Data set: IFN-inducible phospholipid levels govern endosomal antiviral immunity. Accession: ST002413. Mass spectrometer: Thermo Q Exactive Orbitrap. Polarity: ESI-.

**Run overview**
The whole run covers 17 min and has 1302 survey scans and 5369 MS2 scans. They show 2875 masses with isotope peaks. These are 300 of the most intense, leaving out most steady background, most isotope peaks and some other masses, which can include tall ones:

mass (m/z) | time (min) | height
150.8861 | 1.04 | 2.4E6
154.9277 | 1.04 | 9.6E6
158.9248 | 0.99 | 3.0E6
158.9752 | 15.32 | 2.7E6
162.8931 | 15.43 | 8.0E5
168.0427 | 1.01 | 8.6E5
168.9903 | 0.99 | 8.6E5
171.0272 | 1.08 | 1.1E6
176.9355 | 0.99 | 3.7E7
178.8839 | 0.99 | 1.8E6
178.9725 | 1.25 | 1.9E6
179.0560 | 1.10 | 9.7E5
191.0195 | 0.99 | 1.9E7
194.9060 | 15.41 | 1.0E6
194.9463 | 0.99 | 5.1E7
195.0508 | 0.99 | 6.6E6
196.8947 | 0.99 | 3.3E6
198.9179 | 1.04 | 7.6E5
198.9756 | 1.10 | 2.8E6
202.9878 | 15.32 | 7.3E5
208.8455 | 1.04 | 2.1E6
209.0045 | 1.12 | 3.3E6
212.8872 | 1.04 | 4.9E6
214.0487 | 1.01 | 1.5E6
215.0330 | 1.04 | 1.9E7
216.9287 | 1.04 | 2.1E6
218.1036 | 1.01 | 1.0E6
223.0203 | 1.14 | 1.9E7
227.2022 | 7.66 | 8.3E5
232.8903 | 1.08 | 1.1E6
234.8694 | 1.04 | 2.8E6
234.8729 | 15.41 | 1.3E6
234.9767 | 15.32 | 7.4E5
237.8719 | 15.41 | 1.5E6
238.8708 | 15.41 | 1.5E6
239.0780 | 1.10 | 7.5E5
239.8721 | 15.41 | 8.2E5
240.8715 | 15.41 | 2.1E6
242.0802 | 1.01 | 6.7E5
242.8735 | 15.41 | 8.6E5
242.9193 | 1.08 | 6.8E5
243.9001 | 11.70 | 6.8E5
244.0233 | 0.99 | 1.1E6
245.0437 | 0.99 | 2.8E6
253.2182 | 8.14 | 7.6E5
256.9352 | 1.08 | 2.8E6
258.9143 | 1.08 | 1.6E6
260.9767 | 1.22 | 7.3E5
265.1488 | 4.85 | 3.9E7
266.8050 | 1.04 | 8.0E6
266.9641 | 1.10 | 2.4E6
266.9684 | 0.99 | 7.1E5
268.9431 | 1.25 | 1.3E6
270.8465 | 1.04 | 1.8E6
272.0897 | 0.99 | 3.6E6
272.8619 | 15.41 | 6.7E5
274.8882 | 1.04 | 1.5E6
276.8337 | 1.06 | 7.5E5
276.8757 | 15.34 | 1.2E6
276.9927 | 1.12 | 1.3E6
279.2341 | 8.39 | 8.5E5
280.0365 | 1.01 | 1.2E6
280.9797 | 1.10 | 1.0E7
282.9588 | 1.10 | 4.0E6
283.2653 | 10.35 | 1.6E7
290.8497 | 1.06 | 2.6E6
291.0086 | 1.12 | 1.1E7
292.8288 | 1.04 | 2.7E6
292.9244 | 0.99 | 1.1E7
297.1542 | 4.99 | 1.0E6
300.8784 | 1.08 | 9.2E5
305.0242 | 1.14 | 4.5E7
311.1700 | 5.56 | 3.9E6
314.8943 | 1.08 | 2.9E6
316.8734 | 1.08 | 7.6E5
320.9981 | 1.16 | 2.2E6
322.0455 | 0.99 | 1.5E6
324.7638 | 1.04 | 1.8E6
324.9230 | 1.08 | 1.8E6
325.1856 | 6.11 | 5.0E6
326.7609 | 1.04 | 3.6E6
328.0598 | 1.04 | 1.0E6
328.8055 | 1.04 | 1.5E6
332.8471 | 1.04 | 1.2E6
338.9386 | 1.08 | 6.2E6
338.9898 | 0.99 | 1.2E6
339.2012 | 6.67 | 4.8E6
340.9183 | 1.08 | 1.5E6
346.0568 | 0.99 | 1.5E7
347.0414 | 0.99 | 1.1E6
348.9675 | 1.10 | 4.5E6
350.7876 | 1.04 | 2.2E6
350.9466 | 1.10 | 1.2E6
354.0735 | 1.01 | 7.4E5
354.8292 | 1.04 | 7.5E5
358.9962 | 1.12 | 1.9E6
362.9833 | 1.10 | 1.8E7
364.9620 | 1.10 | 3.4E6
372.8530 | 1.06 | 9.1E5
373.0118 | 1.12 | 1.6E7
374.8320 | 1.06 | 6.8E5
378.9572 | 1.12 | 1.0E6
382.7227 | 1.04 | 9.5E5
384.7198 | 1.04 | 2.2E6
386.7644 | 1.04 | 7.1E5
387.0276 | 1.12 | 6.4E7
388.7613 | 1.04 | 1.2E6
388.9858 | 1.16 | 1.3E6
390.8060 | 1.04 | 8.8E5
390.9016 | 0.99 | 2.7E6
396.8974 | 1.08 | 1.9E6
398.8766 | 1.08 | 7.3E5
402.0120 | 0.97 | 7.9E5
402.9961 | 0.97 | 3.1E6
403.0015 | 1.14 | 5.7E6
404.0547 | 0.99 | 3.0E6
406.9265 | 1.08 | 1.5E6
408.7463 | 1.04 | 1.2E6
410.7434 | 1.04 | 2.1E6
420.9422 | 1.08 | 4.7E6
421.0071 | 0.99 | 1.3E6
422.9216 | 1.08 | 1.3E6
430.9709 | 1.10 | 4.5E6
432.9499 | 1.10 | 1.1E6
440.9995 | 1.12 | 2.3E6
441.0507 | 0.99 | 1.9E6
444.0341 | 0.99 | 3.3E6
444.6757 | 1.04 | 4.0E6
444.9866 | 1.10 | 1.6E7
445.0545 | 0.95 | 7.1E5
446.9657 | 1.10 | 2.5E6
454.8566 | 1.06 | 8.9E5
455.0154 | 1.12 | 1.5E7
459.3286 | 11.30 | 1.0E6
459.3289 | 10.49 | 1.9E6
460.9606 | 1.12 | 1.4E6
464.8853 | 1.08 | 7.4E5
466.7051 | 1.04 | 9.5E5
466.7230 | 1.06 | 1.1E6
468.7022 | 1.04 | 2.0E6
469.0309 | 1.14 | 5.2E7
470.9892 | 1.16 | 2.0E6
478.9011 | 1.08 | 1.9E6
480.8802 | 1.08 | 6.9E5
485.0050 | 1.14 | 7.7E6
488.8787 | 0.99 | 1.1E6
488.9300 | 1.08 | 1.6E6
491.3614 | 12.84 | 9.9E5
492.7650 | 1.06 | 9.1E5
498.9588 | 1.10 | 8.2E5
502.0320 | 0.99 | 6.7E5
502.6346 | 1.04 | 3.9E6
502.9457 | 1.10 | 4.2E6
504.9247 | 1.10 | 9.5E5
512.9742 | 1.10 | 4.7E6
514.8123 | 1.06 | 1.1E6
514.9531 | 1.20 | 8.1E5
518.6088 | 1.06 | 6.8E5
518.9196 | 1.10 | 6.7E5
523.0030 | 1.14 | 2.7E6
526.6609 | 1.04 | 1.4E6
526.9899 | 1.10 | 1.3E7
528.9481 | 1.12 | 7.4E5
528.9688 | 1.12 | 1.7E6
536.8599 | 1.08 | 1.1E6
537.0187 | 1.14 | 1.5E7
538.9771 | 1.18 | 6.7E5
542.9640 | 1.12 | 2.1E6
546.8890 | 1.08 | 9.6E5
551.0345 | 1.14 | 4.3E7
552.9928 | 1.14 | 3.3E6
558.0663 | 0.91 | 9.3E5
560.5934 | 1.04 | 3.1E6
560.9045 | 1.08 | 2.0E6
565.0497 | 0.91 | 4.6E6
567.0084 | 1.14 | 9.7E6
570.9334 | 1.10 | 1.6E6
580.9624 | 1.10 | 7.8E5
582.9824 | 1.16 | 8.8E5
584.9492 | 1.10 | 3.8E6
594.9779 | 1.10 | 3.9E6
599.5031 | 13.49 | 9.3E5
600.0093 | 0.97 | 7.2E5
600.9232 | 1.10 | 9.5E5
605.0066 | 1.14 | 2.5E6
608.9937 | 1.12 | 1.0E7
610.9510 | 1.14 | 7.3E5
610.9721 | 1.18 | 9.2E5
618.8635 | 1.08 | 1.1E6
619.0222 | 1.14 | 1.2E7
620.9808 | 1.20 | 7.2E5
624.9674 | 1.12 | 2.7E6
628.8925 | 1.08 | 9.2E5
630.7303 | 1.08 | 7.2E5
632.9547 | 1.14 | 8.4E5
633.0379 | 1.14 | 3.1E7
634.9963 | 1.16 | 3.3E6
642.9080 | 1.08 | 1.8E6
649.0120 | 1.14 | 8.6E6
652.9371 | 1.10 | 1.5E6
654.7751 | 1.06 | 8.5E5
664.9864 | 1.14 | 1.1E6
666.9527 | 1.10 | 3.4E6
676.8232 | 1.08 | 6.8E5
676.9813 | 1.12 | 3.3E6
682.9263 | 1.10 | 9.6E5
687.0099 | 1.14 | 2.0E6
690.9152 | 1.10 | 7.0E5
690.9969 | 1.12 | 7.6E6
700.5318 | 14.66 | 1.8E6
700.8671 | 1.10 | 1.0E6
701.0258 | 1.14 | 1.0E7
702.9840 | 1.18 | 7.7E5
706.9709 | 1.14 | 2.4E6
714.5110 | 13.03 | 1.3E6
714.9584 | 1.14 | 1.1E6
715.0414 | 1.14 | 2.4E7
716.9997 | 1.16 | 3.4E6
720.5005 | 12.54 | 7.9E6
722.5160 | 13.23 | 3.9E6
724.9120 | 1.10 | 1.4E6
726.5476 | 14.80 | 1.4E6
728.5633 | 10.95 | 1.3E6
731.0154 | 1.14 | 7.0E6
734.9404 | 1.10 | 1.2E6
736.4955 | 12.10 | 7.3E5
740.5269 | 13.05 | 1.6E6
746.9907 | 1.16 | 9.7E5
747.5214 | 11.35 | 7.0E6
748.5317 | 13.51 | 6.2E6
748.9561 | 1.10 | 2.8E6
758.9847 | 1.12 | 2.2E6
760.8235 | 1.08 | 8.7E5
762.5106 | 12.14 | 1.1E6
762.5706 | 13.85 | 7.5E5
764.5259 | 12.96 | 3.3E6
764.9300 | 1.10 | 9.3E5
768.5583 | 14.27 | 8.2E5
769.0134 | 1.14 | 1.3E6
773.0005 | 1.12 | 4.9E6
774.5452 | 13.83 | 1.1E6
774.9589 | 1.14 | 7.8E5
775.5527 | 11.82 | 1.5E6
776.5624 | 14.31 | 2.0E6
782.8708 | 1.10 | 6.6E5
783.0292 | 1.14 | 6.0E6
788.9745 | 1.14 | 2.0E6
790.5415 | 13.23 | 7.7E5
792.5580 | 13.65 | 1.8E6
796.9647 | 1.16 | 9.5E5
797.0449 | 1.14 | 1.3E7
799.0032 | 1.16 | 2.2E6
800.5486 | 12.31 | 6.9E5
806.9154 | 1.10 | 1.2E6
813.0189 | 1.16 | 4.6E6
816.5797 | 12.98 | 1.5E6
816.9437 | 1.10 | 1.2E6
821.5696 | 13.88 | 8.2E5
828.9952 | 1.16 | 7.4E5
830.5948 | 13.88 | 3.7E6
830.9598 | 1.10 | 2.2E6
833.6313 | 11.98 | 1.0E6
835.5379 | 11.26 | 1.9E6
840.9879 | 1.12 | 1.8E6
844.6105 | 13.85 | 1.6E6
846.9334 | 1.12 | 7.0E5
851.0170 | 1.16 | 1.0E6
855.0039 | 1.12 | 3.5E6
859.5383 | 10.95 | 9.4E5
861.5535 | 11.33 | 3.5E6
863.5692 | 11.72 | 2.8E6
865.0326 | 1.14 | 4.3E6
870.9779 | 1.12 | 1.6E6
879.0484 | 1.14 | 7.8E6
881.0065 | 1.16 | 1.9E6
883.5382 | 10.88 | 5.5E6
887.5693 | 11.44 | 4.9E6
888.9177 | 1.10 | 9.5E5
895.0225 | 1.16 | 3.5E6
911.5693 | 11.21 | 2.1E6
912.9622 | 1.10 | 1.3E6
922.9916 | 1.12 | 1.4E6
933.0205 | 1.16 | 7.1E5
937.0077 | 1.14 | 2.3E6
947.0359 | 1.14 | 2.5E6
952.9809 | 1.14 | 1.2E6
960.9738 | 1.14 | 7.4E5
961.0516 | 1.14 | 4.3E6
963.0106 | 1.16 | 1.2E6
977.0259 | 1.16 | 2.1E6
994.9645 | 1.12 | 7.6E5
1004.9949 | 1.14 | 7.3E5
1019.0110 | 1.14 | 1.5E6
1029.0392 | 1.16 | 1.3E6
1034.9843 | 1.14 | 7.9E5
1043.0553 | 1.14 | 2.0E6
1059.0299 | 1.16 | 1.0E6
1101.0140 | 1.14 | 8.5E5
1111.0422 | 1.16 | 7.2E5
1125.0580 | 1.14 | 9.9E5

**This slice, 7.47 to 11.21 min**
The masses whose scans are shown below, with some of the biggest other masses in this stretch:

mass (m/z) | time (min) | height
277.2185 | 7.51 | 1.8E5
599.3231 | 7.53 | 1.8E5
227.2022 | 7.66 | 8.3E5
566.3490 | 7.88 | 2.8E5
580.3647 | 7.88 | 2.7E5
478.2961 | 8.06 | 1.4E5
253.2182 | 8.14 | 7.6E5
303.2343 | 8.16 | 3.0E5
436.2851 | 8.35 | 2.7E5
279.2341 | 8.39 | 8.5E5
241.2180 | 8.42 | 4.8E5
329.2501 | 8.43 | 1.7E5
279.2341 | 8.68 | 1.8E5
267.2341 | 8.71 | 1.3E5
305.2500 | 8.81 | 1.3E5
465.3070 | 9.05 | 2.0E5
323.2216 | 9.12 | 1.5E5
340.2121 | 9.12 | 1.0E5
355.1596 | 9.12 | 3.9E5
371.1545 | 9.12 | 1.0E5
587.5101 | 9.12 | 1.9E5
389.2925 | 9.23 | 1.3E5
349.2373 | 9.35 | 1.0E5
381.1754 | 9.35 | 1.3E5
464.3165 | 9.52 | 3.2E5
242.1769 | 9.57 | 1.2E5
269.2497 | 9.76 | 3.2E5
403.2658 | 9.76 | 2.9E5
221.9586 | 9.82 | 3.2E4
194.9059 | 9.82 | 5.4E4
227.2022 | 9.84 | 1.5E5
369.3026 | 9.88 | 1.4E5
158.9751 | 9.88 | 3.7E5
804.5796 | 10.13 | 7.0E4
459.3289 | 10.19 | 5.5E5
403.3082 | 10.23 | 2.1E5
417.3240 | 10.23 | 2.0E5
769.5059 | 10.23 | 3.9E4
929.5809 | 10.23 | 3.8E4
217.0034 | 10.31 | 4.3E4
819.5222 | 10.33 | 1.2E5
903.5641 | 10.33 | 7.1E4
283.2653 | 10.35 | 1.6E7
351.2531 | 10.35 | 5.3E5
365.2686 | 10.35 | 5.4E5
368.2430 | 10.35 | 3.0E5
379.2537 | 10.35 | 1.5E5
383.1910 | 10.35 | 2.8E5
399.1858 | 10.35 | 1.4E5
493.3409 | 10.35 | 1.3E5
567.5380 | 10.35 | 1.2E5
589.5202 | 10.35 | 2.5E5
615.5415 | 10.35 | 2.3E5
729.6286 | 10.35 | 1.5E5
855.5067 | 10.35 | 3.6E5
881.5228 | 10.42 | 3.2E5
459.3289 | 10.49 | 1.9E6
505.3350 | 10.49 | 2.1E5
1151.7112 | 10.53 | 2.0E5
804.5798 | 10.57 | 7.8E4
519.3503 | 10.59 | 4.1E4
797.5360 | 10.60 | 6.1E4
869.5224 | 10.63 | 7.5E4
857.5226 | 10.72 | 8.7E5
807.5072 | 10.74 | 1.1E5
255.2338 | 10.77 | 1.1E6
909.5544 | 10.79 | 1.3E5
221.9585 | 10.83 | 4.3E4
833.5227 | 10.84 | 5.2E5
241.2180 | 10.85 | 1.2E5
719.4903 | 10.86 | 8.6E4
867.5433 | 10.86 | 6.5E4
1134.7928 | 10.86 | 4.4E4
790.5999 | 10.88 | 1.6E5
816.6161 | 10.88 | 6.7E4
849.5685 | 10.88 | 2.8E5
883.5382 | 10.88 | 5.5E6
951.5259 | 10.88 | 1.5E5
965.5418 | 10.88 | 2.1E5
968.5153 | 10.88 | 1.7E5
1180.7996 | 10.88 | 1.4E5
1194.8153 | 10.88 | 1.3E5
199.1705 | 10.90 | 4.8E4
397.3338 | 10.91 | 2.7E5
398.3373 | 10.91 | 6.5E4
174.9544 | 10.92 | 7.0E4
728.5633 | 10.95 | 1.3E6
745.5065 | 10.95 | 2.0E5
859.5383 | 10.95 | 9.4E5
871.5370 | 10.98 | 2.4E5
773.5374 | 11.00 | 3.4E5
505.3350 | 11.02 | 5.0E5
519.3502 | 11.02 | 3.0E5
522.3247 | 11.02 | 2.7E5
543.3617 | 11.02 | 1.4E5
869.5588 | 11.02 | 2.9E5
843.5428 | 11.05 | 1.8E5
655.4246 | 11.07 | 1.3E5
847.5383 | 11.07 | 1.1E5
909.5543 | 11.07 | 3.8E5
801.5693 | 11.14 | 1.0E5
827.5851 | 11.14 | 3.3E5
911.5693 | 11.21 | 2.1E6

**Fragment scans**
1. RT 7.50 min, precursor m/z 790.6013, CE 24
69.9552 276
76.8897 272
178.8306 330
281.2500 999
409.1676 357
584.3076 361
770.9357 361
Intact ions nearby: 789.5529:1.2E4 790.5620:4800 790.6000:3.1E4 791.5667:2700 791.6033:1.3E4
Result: Composition C43H85NO9P-; not identified further. A better scan would help confirm this. Some main peaks are unassigned, so the spectrum may be mixed.

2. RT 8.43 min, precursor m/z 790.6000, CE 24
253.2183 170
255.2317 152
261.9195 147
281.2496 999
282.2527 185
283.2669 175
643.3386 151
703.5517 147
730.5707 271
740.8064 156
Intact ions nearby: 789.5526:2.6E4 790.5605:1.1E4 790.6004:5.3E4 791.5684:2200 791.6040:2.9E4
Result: Probably PC O-34:1, C42H84NO7P, as [M+HCOO]-.

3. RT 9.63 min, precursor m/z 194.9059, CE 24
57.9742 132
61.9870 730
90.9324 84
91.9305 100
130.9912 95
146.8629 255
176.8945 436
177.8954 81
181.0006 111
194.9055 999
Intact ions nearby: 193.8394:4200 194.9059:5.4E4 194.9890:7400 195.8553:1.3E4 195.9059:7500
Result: Likely inorganic or metal-containing ion. Estimated probability 0.80.

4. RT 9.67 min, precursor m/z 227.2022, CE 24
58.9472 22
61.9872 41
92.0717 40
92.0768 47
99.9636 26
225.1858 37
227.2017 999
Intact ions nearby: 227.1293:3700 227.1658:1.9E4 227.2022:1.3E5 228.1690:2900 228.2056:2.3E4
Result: Best ion formula, uncertain: C14H27O2-. A better scan would help confirm this.

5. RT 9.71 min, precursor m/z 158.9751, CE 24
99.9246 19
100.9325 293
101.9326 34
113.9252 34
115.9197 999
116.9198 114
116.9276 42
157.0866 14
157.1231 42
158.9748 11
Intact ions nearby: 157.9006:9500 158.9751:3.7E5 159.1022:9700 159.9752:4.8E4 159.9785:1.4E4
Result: Likely inorganic or metal-containing ion. Estimated probability 0.80.

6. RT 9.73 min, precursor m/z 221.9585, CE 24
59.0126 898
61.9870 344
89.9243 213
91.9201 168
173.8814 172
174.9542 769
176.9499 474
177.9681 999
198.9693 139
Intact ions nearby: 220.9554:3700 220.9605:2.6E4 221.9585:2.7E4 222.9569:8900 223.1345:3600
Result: Likely inorganic or metal-containing ion. Estimated probability 0.80.

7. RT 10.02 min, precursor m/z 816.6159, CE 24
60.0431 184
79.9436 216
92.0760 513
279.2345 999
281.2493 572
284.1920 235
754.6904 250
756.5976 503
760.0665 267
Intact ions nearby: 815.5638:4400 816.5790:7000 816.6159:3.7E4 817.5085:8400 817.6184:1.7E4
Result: A weak lead: PC O-36:2, C44H86NO7P, [M+HCOO]-. Estimated probability 0.59.
Annotated peaks:
  279.2345 C18H31O2-
  281.2493 C18H33O2-

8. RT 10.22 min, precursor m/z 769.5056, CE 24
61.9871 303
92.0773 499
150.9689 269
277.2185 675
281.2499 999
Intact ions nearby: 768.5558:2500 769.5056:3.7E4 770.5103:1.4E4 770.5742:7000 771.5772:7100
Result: Composition C42H74O10P-; not identified further. Estimated probability 0.99. Likely class: Glycerophospholipids.
Annotated peaks:
  277.2185 C18H29O2-
  281.2499 C18H33O2-

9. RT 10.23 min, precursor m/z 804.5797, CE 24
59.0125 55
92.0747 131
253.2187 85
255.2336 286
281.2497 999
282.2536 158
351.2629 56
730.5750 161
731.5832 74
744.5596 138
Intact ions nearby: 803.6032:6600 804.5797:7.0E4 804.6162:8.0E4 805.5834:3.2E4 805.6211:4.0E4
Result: Composition C43H83NO10P-; not identified further. Estimated probability 0.98. Likely class: Glycerophospholipids.
Annotated peaks:
  253.2187 C16H29O2-
  255.2336 C16H31O2-
  281.2497 C18H33O2-

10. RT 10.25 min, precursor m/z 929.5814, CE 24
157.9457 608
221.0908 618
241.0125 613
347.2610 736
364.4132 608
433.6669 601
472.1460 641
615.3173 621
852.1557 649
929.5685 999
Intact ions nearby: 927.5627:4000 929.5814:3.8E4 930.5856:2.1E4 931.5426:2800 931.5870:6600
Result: Best ion formula, uncertain: C49H86O14P-. A better scan would help confirm this. Some main peaks are unassigned, so the spectrum may be mixed.

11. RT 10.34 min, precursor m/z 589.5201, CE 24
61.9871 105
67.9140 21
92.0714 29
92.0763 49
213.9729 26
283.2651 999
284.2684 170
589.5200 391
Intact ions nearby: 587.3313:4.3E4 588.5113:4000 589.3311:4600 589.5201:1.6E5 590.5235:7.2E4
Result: Composition C36H70NaO4-; not identified further. This ion alone may not settle the call. Estimated probability 0.97.
Annotated peaks:
  283.2651 C18H35O2-
  589.5200 C36H70NaO4- precursor

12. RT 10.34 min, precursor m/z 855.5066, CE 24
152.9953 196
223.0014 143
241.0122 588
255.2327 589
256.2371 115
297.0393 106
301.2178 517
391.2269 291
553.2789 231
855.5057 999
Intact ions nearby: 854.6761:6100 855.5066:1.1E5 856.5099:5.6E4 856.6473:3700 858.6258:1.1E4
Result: [M-H]- of PI 16:0_20:5, C45H77O13P (rule-based lipid annotation).
Annotated peaks:
  152.9953 C3H6O5P-
  223.0014 C6H8O7P-
  241.0122 C6H10O8P-
  255.2327 C16H31O2-
  297.0393 C9H14O9P-
  301.2178 C20H29O2-
  391.2269 C19H36O6P-
  553.2789 C25H46O11P-
  855.5057 C45H76O13P- precursor

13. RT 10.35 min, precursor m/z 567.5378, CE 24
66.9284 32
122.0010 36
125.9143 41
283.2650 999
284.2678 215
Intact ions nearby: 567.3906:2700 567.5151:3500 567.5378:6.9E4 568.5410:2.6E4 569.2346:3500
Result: Composition C36H71O4-; not identified further. Estimated probability 0.99.
Annotated peaks:
  283.2650 C18H35O2-

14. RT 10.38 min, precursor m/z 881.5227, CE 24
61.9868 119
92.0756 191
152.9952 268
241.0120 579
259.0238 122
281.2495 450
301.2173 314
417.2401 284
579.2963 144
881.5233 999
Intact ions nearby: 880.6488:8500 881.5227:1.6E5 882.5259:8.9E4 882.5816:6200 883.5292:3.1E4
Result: Fragments are those of a phosphatidylinositol. Mass fits PI 18:1_20:5, C47H79O13P, as [M-H]-. Double-bond positions are not determined.
Annotated peaks:
  152.9952 C3H6O5P-
  241.0120 C6H10O8P-
  259.0238 C6H12O9P-
  281.2495 C18H33O2-
  301.2173 C20H29O2-
  579.2963 C27H48O11P-
  881.5233 C47H78O13P- precursor

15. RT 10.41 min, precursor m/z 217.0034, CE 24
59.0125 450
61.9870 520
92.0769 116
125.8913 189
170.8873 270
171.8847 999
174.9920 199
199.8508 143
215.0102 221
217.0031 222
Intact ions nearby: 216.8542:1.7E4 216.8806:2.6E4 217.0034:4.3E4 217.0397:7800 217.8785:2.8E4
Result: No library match. No confident formula. The spectrum may be mixed.

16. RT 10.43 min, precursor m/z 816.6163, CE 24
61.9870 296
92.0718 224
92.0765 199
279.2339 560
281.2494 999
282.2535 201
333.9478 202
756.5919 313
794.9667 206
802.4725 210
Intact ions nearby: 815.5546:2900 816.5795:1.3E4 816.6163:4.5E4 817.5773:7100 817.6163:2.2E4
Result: Composition C45H87NO9P-; not identified further. Estimated probability 0.96. Likely class: Glycerophospholipids.
Annotated peaks:
  92.0718 C3H10NO2-
  279.2339 C18H31O2-
  281.2494 C18H33O2-
  756.5919 C43H83NO7P- loss of C2H4O2

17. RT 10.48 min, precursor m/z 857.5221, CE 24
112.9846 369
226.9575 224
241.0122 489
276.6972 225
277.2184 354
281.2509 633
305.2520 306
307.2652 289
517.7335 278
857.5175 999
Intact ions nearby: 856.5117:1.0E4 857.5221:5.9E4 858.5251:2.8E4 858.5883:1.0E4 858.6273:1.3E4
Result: phosphatidylinositol; PI 18:1_18:3; C45H79O13P; [M-H]-. Double-bond positions are not determined.
Annotated peaks:
  241.0122 C6H10O8P-
  277.2184 C18H29O2-
  307.2652 C20H35O2-
  857.5175 C45H78O13P- precursor

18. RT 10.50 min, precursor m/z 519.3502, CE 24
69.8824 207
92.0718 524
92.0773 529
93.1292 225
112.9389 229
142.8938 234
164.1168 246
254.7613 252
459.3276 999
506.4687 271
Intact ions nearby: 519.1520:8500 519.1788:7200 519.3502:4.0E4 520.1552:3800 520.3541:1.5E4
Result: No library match. No confident formula. Losses from the precursor: C2H4O2 to 459.3276.

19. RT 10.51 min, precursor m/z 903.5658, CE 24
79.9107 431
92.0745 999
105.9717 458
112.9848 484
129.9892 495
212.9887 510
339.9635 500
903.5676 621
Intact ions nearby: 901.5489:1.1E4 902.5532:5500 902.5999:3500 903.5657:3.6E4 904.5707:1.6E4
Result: Composition C47H84O14P-; not identified further. A better scan would help confirm this.

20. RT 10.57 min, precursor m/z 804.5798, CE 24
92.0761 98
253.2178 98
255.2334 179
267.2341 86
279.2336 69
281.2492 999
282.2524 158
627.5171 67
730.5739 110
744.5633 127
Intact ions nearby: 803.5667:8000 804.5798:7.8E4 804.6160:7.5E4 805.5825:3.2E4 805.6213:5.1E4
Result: Composition C43H83NO10P-; not identified further. Estimated probability 0.99. Likely class: Glycerophospholipids.
Annotated peaks:
  253.2178 C16H29O2-
  255.2334 C16H31O2-
  267.2341 C17H31O2-
  279.2336 C18H31O2-
  281.2492 C18H33O2-

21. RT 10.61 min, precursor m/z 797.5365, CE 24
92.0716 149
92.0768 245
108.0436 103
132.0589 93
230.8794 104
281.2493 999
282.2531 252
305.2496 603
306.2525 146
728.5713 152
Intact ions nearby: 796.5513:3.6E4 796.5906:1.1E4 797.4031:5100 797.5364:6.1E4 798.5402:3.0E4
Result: Ion C44H78O10P-, likely [M-H]- of C44H79O10P; structure open. Estimated probability 0.92. Likely class: Glycerophospholipids.
Annotated peaks:
  281.2493 C18H33O2-
  305.2496 C20H33O2-

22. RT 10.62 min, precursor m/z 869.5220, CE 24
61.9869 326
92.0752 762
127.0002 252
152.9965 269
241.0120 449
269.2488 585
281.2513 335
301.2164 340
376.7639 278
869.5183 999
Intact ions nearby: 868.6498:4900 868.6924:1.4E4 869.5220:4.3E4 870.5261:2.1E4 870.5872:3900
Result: Fragments are those of a phosphatidylinositol. Mass fits PI 17:0_20:5, C46H79O13P, as [M-H]-.
Annotated peaks:
  152.9965 C3H6O5P-
  241.0120 C6H10O8P-
  269.2488 C17H33O2-
  869.5183 C46H78O13P- precursor

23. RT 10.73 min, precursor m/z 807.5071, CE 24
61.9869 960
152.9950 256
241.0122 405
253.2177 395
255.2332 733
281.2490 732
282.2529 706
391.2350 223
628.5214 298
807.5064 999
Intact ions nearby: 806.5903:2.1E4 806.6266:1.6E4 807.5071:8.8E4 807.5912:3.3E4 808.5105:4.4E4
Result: Lipid: PI 16:0_16:1 (C41H77O13P, [M-H]-).
Annotated peaks:
  241.0122 C6H10O8P-
  253.2177 C16H29O2-
  255.2332 C16H31O2-
  281.2490 C18H33O2-
  391.2350 C19H35O8-
  807.5064 C41H76O13P- precursor

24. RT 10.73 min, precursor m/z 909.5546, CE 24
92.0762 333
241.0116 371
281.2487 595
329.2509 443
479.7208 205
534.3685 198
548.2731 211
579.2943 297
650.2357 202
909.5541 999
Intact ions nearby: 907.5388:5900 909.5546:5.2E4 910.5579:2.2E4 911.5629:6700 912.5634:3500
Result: phosphatidylinositol; PI 18:1_22:5; C49H83O13P; [M-H]-.
Annotated peaks:
  241.0116 C6H10O8P-
  281.2487 C18H33O2-
  579.2943 C27H48O11P-
  909.5541 C49H82O13P- precursor

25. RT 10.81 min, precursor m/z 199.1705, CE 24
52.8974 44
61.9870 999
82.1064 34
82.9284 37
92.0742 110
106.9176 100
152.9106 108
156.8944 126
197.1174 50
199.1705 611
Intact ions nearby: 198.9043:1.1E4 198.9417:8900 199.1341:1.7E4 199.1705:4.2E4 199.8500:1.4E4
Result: Likely inorganic or metal-containing ion. Estimated probability 0.80. The spectrum may be mixed.

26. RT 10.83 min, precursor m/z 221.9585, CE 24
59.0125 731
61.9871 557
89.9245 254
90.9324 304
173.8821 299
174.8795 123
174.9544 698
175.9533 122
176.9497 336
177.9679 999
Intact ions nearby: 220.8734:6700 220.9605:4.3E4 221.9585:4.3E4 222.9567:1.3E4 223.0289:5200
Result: Likely inorganic or metal-containing ion. Estimated probability 0.80.

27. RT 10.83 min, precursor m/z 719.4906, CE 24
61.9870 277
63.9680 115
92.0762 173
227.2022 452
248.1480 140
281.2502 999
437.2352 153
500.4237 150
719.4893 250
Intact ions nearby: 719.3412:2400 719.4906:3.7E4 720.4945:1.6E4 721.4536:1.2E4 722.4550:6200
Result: Best ion formula, uncertain: C38H72O10P-. Estimated probability 0.86. Likely class: Glycerophospholipids.
Annotated peaks:
  227.2022 C14H27O2-
  281.2502 C18H33O2-
  500.4237 C33H56O3-•
  719.4893 C38H72O10P- precursor

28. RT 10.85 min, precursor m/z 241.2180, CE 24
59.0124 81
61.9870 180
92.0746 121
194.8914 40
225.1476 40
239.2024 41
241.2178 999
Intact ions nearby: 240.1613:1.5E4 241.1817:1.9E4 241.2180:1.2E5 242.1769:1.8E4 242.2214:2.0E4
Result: Best ion formula, uncertain: C15H29O2-. A better scan would help confirm this.

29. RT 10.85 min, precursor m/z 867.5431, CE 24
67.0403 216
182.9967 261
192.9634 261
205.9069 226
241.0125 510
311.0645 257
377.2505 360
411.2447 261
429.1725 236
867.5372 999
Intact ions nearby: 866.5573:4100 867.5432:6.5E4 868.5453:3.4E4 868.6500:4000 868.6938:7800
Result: A weak lead: PI O-38:6, C47H81O12P, [M-H]-. Estimated probability 0.59.
Annotated peaks:
  241.0125 C6H10O8P-
  377.2505 C26H33O2-
  429.1725 C27H25O5-
  867.5372 C47H80O12P- precursor

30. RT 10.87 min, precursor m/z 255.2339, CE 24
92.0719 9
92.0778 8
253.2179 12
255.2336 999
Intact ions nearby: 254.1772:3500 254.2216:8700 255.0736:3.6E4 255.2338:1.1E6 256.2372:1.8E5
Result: Best ion formula, uncertain: C16H31O2-. May be an in-source fragment.

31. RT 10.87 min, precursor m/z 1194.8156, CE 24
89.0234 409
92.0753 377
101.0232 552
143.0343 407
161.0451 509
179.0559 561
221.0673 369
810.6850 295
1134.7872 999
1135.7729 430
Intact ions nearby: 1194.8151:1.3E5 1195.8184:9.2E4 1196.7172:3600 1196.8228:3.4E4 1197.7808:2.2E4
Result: Best ion formula, uncertain: C62H116NO20-. A better scan would help confirm this.

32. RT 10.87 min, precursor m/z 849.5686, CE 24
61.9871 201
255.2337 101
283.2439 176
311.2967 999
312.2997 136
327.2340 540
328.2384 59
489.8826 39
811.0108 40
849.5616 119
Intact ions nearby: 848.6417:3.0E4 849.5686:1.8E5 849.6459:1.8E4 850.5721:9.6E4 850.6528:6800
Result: Composition C48H82O10P-; not identified further. Estimated probability 0.96. Likely class: Glycerophospholipids.
Annotated peaks:
  255.2337 C16H31O2-
  283.2439 C21H31-
  311.2967 C20H39O2-
  327.2340 C22H31O2-
  849.5616 C48H82O10P- precursor

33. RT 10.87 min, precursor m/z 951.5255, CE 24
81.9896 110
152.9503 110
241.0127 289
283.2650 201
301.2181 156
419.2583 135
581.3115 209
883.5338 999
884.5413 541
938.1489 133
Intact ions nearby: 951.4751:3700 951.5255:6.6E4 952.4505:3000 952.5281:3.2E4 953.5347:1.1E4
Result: Lipid PI 38:5 (C47H81O13P, [M-H+HCOONa]-); chains and positions are not fixed. This ion alone may not settle the call. Estimated probability 0.92.
Annotated peaks:
  283.2650 C18H35O2-
  301.2181 C20H29O2-

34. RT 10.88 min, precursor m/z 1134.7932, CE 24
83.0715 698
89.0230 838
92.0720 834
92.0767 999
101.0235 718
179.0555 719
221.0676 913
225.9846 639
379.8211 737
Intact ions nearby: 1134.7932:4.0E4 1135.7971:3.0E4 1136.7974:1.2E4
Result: Comes out with scan 31, and the two masses fit one molecule, C60H113NO18, as [M+CH3COO]- there and [M-H]- here. So this ion is probably C60H112NO18-.

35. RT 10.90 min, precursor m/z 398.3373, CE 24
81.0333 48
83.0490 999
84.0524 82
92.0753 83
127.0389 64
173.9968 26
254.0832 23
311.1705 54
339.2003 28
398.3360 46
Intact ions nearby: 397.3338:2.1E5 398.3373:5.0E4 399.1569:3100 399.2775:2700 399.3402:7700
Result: Composition C24H45O4-; not identified further. What was isolated is the M+1 isotope of that ion.

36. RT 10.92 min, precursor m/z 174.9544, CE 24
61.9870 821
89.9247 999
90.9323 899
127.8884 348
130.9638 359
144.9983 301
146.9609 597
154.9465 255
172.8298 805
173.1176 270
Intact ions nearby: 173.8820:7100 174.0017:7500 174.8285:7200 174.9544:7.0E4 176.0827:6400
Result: Likely inorganic or metal-containing ion. Estimated probability 0.80.

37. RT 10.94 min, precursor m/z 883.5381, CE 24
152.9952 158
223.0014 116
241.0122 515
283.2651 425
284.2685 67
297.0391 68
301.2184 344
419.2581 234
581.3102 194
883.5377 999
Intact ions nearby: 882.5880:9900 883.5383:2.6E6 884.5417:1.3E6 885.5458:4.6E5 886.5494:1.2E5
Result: Comes out with scan 33, and the two masses fit one molecule, C47H81O13P, as [M-H+HCOONa]- there and [M-H]- here. Fragments are those of a phosphatidylinositol. Mass fits PI 18:0_20:5, C47H81O13P, as [M-H]-.
Annotated peaks:
  152.9952 C3H6O5P-
  223.0014 C6H8O7P-
  241.0122 C6H10O8P-
  283.2651 C18H35O2-
  297.0391 C9H14O9P-
  301.2184 C20H29O2-
  419.2581 C21H40O6P-
  581.3102 C27H50O11P-
  883.5377 C47H80O13P- precursor

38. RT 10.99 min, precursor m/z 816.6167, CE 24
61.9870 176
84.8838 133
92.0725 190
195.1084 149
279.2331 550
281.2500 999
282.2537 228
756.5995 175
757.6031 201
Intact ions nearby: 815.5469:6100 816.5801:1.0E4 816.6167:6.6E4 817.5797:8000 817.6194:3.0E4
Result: Composition C45H87NO9P-; not identified further. Estimated probability 0.96. Likely class: Glycerophospholipids.
Annotated peaks:
  92.0725 C3H10NO2-
  279.2331 C18H31O2-
  281.2500 C18H33O2-

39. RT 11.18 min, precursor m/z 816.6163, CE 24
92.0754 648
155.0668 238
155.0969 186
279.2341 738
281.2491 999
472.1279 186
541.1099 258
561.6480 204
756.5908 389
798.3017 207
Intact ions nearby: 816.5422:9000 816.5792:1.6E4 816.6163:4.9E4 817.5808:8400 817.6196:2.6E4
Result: Best ion formula, uncertain: C45H87NO9P-. Estimated probability 0.71.
Annotated peaks:
  279.2341 C18H31O2-
  281.2491 C18H33O2-
  756.5908 C43H83NO7P- loss of C2H4O2

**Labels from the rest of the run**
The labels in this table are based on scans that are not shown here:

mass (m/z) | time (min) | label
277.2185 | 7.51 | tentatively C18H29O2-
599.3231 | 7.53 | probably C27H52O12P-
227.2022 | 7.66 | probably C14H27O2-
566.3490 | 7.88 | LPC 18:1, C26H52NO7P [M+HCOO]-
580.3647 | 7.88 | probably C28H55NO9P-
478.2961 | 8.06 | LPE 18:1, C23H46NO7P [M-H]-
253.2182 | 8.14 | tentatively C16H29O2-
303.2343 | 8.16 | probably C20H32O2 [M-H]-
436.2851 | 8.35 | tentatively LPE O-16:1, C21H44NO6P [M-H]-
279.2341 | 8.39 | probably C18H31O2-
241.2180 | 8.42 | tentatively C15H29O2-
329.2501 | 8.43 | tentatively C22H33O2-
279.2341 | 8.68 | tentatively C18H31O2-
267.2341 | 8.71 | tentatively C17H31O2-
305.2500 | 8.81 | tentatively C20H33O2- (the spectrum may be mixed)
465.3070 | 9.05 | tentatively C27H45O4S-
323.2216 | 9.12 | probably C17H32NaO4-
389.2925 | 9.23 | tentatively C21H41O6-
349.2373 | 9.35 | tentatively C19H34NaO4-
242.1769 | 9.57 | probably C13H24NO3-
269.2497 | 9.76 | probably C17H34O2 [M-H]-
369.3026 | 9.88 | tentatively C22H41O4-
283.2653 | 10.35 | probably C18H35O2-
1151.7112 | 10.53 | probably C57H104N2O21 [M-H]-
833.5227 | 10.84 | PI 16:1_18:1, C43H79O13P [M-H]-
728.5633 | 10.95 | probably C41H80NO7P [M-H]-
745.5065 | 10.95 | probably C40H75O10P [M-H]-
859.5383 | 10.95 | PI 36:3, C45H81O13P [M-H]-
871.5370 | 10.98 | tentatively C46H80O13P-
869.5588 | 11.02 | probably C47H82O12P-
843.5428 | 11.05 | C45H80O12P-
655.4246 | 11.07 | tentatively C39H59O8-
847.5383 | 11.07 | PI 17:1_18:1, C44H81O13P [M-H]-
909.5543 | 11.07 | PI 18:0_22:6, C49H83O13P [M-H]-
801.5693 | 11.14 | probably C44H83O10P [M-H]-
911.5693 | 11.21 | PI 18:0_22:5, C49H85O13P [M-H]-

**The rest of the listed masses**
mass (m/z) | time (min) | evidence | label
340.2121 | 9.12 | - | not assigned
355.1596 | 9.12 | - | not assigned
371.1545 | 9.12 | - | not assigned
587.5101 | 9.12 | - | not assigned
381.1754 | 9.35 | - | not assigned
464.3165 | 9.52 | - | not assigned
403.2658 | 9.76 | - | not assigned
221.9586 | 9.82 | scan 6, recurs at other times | probably an inorganic or metal-containing ion (perhaps background, or a peak's tail)
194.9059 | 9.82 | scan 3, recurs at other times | probably an inorganic or metal-containing ion (perhaps background, or a peak's tail)
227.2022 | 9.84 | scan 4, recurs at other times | tentatively C14H27O2- (perhaps background, or a peak's tail)
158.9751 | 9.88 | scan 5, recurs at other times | probably an inorganic or metal-containing ion (perhaps background, or a peak's tail)
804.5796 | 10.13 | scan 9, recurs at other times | C43H83NO10P- (perhaps background, or a peak's tail)
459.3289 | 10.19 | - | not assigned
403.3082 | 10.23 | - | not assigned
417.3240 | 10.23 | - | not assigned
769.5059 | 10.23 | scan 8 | C42H74O10P-
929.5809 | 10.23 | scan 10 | tentatively C49H86O14P- (the spectrum may be mixed)
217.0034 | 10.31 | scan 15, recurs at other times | not assigned (perhaps background, or a peak's tail)
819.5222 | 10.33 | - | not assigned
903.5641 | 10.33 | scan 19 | probably C47H84O14P-
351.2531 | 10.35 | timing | probably [M-H+HCOONa]- of the molecule that gives 283.2653 (C18H36O2)
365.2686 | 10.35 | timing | probably [M-H+CH3COONa]- of the molecule that gives 283.2653 (C18H36O2)
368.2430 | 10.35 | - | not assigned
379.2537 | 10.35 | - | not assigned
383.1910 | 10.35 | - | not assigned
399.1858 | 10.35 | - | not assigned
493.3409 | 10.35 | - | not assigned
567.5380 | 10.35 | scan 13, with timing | probably [2M-H]- of the molecule that gives 283.2653 (C18H36O2)
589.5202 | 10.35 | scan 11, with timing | probably [2M+Na-2H]- of the molecule that gives 283.2653 (C18H36O2)
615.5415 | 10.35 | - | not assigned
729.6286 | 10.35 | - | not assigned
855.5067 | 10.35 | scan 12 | PI 16:0_20:5, C45H77O13P [M-H]-
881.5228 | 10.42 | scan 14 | PI 18:1_20:5, C47H79O13P [M-H]-
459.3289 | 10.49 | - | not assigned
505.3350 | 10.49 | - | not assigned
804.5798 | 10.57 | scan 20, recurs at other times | C43H83NO10P- (perhaps background, or a peak's tail)
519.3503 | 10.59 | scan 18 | not assigned
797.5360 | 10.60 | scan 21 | probably C44H79O10P [M-H]-
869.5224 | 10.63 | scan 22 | PI 17:0_20:5, C46H79O13P [M-H]-
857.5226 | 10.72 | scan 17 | PI 18:1_18:3, C45H79O13P [M-H]-
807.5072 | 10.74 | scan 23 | PI 16:0_16:1, C41H77O13P [M-H]-
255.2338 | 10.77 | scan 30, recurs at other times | tentatively C16H31O2- (perhaps background, or a peak's tail)
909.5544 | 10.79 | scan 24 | PI 18:1_22:5, C49H83O13P [M-H]-
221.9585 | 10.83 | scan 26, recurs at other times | probably an inorganic or metal-containing ion (perhaps background, or a peak's tail)
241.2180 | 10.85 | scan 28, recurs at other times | tentatively C15H29O2- (perhaps background, or a peak's tail)
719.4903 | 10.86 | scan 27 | tentatively C38H72O10P-
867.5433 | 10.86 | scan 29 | tentatively PI O-38:6, C47H81O12P [M-H]-
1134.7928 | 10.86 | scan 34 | probably C60H113NO18 [M-H]-
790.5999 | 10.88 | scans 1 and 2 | likely PC O-34:1, C42H84NO7P [M+HCOO]-
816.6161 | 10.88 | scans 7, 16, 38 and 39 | tentatively PC O-36:2, C44H86NO7P [M+HCOO]-
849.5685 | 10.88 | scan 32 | C48H82O10P-
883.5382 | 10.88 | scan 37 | PI 18:0_20:5, C47H81O13P [M-H]-
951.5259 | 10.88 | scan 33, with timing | probably [M-H+HCOONa]- of the molecule that gives 883.5382 (PI 18:0_20:5)
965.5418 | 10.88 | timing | probably [M-H+CH3COONa]- of the molecule that gives 883.5382 (PI 18:0_20:5)
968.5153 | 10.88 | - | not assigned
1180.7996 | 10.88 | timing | probably [M+HCOO]- of the molecule that gives 1134.7928 (C60H113NO18)
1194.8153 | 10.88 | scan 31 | tentatively C62H116NO20-
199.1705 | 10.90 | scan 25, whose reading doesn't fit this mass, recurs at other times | not assigned (perhaps background, or a peak's tail)
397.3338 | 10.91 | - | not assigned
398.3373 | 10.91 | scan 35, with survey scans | probably an isotope peak of 397.3338
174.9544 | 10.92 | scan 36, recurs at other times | probably an inorganic or metal-containing ion (perhaps background, or a peak's tail)
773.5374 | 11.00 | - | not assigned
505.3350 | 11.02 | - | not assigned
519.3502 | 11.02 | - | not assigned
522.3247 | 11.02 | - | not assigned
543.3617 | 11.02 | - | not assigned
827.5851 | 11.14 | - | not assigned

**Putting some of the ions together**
- At 10.35 min, 5 masses probably come from one molecule, C18H36O2: 283.2653 [M-H]-, 351.2531 [M-H+HCOONa]-, 365.2686 [M-H+CH3COONa]-, 567.5380 [2M-H]- and 589.5202 [2M+Na-2H]-.
- At 10.86 min, 2 masses probably come from one molecule, C60H113NO18: 1134.7928 [M-H]- and 1180.7996 [M+HCOO]-.
- At 10.88 min, 3 masses probably come from one molecule, PI 18:0_20:5 (C47H81O13P): 883.5382 [M-H]-, 951.5259 [M-H+HCOONa]- and 965.5418 [M-H+CH3COONa]-.